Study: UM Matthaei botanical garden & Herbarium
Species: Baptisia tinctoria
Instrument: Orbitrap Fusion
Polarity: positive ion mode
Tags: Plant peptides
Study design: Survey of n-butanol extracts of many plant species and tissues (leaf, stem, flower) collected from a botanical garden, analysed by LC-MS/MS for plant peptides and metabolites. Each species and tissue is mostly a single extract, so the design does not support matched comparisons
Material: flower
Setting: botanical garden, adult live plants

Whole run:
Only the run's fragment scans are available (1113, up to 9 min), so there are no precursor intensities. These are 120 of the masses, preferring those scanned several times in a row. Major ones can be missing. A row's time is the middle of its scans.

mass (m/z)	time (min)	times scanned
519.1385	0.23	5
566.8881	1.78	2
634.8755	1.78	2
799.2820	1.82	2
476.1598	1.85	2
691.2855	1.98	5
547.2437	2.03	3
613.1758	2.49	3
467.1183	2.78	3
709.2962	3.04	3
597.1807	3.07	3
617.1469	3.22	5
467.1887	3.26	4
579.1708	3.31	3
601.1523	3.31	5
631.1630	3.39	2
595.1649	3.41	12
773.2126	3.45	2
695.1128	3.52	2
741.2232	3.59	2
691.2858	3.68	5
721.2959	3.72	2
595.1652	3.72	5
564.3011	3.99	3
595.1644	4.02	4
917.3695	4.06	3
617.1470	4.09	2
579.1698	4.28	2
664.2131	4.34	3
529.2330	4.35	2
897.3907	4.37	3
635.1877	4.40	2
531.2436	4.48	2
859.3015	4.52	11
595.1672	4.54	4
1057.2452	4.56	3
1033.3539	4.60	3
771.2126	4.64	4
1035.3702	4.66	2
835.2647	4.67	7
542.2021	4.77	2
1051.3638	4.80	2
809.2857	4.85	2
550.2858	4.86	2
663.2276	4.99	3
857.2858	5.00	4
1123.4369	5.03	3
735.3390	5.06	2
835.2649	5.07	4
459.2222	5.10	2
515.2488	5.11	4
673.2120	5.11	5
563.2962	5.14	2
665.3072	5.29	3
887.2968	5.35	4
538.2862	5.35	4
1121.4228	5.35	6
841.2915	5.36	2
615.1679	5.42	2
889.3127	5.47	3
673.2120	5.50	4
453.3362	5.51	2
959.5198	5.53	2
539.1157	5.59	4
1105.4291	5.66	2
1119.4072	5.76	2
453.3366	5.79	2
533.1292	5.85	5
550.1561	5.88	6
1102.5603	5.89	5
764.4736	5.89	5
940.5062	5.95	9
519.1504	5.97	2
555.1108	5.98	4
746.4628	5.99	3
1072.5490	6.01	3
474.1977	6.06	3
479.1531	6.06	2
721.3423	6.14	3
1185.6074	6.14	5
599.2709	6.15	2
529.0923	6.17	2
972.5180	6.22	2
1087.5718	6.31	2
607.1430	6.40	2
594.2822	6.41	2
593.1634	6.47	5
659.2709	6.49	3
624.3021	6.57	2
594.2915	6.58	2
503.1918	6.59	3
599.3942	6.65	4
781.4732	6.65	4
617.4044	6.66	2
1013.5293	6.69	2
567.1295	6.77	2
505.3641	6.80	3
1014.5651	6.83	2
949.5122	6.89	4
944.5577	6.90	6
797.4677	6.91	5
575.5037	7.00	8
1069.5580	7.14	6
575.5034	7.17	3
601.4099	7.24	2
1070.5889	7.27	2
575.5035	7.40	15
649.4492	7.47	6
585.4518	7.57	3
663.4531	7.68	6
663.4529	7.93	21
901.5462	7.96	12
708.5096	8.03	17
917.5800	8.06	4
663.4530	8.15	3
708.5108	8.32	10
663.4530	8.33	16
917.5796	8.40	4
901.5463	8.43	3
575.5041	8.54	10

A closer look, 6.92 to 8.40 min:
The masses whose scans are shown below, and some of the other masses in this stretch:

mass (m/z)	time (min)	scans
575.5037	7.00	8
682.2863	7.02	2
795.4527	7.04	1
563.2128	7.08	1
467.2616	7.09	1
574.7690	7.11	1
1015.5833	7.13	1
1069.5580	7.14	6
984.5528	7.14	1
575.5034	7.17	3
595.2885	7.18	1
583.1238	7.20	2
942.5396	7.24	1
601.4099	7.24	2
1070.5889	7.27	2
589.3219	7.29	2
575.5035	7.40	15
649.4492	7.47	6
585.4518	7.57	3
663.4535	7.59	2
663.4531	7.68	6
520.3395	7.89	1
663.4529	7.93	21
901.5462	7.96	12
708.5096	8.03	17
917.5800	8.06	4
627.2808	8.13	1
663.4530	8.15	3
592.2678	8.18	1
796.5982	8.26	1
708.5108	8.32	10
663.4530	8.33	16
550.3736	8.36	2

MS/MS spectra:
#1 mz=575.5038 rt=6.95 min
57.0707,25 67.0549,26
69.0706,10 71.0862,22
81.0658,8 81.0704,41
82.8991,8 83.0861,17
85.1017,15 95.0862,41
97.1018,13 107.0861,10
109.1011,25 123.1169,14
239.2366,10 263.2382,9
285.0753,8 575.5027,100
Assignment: Assigned ions: 95.0862 C7H11+, 81.0704 C6H9+. Ion C37H67O4+, likely [M+H-H2O]+ of C37H68O5; structure open. Confidence 0.90. Class: Glycerolipids.

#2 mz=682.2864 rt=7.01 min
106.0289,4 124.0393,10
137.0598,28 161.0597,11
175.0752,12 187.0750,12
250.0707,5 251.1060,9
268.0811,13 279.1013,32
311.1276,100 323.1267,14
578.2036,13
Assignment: By mass alone: 137.0598 C8H9O2+, 124.0393 C6H6NO2+. No formula scored well. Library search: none.

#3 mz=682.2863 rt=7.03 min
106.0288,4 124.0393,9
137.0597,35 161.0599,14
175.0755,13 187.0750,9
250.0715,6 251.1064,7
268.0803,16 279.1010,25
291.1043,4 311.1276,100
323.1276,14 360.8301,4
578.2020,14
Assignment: By mass alone: 137.0597 C8H9O2+, 124.0393 C6H6NO2+. No formula scored well. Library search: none.

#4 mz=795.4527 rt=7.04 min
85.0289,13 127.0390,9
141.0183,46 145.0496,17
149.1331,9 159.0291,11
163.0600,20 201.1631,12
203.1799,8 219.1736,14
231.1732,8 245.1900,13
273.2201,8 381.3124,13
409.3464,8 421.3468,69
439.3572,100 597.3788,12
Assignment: Ion C42H67O14+, likely [M+H]+ of C42H66O14; structure open. Confidence 0.84.
Ranked candidates for C42H66O14 [M+H]+: CC1(C)CC(=O)C2(C)CCC3(C)C(=CCC4C5(C)CCC(OC6OC(C(=O)O)C(O)C(O)C6OC6OC(CO)C(O)C(O)C6O)C(C)(CO)C5CCC43C)C2C1, p=11%; something else, p=89%

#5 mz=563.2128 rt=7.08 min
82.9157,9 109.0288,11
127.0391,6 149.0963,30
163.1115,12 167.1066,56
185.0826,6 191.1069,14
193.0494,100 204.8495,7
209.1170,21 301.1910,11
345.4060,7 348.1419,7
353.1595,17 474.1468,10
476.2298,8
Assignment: Fragments: 193.0494 C10H9O4+, 167.1066 C10H15O2+, 149.0963 C10H13O+. Ion C28H35O12+, likely [M+H]+ of C28H34O12; structure open. Confidence 0.75. Class: Saccharolipids.

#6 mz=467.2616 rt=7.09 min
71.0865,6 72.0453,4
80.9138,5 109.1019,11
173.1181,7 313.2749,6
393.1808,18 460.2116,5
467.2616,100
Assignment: Tentative composition C23H40NaO8+. Another ion of the same compound would help confirm this.

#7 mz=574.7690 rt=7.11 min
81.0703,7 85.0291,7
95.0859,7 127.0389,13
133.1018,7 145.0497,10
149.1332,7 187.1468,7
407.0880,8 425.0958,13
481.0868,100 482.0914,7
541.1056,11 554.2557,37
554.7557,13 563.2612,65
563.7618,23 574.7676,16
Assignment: By mass alone: 145.0497 C6H9O4+, 127.0389 C6H7O3+, 95.0859 C7H11+, 81.0703 C6H9+. No formula scored well. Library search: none.

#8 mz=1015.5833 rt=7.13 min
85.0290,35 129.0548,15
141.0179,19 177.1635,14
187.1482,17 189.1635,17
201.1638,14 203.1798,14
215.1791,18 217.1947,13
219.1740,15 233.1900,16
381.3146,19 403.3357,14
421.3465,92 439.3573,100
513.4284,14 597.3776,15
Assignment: Ion C52H87O19+, likely [M+H]+ of C52H86O19; structure open. Confidence 0.88. Class: Prenol lipids.

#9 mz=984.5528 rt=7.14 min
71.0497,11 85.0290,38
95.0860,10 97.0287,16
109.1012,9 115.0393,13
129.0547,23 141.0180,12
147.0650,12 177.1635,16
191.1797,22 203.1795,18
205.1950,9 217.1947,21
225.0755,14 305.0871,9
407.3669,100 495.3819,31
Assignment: Fragment formulas: 495.3819 C33H51O3+, 407.3669 C30H47+, 129.0547 C6H9O3+, 85.0290 C4H5O2+. Tentative composition C50H82NO18+. Confidence 0.59.
Ranked candidates for C50H78O18 [M+NH4]+: CC(=O)OC1COC(OC2C(O)C(C)OC(OC3C(OC4CCC5(C)C(CCC6(C)C5CC=C5C7CC(C)(C)CCC7(C(=O)O)CCC56C)C4(C)CO)OCC(O)C3O)C2O)C(O)C1OC(C)=O, p=20%; CC(=O)OC1COC(OC2C(O)C(C)OC(OC3C(OC4CCC5(C)C(CCC6(C)C5CC=C5C7CC(C)(C)CCC7(C(=O)O)CCC56C)C4(C)CO)OCC(O)C3O)C2O)C(OC(C)=O)C1O, p=8%; something else, p=72%

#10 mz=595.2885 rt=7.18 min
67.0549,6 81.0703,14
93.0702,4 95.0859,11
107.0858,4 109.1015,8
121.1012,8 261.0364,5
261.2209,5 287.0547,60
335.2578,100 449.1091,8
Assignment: By mass alone: 121.1012 C9H13+, 109.1015 C8H13+, 95.0859 C7H11+, 81.0703 C6H9+. Tentative formulas, best first: C27H48O12P+, score 0.38. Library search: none.

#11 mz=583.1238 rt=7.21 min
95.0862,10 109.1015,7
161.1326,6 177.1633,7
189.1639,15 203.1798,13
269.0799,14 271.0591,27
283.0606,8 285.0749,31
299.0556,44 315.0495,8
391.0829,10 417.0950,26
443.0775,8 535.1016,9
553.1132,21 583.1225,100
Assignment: Neutral losses: CH2O to 553.1132. Fragments: 553.1132 C31H21O10+, 299.0556 C16H11O6+, 285.0749 C16H13O5+, 269.0799 C16H13O4+. Tentative composition C32H23O11+. Confidence 0.59.

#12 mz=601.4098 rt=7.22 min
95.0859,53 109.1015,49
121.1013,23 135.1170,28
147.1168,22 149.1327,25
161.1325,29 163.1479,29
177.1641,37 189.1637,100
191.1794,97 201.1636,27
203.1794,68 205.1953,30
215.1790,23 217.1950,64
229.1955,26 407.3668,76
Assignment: Fragments: 407.3668 C30H47+, 191.1794 C14H23+, 189.1637 C14H21+. The ion is C36H57O7+. Confidence 0.99.
Ranked candidates: CC1(C)CCC2(C(=O)OC3OC(CO)C(O)C(O)C3O)CCC3(C)C(=CCC4C5(C)CCC(O)C(C)(C)C5CCC43C)C2C1 as [M+H-H2O]+, p=26%; Vitalboside A, CC1(C)CCC2(C(=O)O)CCC3(C)C(=CCC4C5(C)CCC(OC6OC(CO)C(O)C(O)C6O)C(C)(C)C5CCC43C)C2C1 as [M+H-H2O]+, p=3%; CC1(C)CCC2(C(=O)O)C(O)CC3(C)C(=CCC4C5(C)CCC(OC(=O)CC(C)(C)C(=O)O)C(C)(C)C5CCC43C)C2C1 as [M+H]+, p=3%; something else, p=68%

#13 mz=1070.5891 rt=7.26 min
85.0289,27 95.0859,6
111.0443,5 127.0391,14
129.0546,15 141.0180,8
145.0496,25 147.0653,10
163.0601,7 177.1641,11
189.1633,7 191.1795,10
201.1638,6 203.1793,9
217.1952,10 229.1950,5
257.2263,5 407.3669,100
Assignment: Ion C54H88NO20+, likely [M+NH4]+ of C54H84O20; structure open. Confidence 0.79. Class: Prenol lipids.

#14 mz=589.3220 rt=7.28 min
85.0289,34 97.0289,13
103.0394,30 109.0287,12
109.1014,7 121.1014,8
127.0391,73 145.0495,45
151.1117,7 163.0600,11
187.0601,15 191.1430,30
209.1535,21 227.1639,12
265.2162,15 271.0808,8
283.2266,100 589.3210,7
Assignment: The ion is C29H49O12+. Confidence 0.98.

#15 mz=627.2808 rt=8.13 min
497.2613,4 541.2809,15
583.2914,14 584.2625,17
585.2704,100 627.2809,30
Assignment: Neutral losses: C2H2O to 585.2704, CO2 to 583.2914, C3H2O3 to 541.2809. Tentative formulas, best first: C35H39N4O7+, score 0.11. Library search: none.

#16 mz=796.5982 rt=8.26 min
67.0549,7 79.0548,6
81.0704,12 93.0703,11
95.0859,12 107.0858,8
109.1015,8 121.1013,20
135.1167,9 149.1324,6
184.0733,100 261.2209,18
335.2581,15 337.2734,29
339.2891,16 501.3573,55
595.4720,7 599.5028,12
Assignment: By mass alone: 135.1167 C10H15+, 121.1013 C9H13+, 107.0858 C8H11+, 95.0859 C7H11+, 93.0703 C7H9+. No formula scored well. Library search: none.

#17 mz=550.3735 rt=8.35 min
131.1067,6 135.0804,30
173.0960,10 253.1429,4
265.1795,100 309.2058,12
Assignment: The ion is C31H52NO7+. Confidence 1.00. Class: Benzene and substituted derivatives.

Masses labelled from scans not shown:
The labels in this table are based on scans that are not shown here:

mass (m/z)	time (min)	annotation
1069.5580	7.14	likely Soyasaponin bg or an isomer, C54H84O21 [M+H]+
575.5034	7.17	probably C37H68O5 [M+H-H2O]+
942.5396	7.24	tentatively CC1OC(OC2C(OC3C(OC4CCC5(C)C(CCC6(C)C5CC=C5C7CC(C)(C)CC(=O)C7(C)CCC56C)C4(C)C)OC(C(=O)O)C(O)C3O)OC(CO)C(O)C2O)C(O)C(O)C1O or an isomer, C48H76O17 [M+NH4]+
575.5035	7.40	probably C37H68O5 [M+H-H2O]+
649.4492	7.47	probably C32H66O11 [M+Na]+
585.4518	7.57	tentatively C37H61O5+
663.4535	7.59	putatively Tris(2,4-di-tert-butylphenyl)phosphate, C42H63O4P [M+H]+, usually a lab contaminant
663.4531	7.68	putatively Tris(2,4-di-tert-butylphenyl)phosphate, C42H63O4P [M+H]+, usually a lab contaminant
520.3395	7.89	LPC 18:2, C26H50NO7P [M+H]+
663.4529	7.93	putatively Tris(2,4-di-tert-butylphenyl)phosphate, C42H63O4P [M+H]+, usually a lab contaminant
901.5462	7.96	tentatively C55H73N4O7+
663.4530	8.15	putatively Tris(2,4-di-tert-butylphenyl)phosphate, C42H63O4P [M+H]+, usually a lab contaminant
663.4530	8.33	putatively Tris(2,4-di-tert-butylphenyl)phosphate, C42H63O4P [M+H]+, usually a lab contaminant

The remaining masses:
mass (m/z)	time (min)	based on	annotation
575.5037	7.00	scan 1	probably C37H68O5 [M+H-H2O]+
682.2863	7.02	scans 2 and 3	unknown
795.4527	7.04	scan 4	probably C42H66O14 [M+H]+
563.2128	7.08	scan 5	probably C28H34O12 [M+H]+
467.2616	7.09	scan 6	tentatively C23H40NaO8+
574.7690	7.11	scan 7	unknown
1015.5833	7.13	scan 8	probably C52H86O19 [M+H]+
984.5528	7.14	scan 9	tentatively C50H82NO18+
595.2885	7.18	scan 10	unknown
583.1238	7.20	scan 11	tentatively C32H23O11+
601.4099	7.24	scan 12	C36H57O7+
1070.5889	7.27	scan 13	probably C54H84O20 [M+NH4]+
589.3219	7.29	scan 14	C29H49O12+
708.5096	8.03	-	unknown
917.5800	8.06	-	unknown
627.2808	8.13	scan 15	unknown
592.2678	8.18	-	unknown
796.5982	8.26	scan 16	unknown
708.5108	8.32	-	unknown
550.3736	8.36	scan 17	C31H52NO7+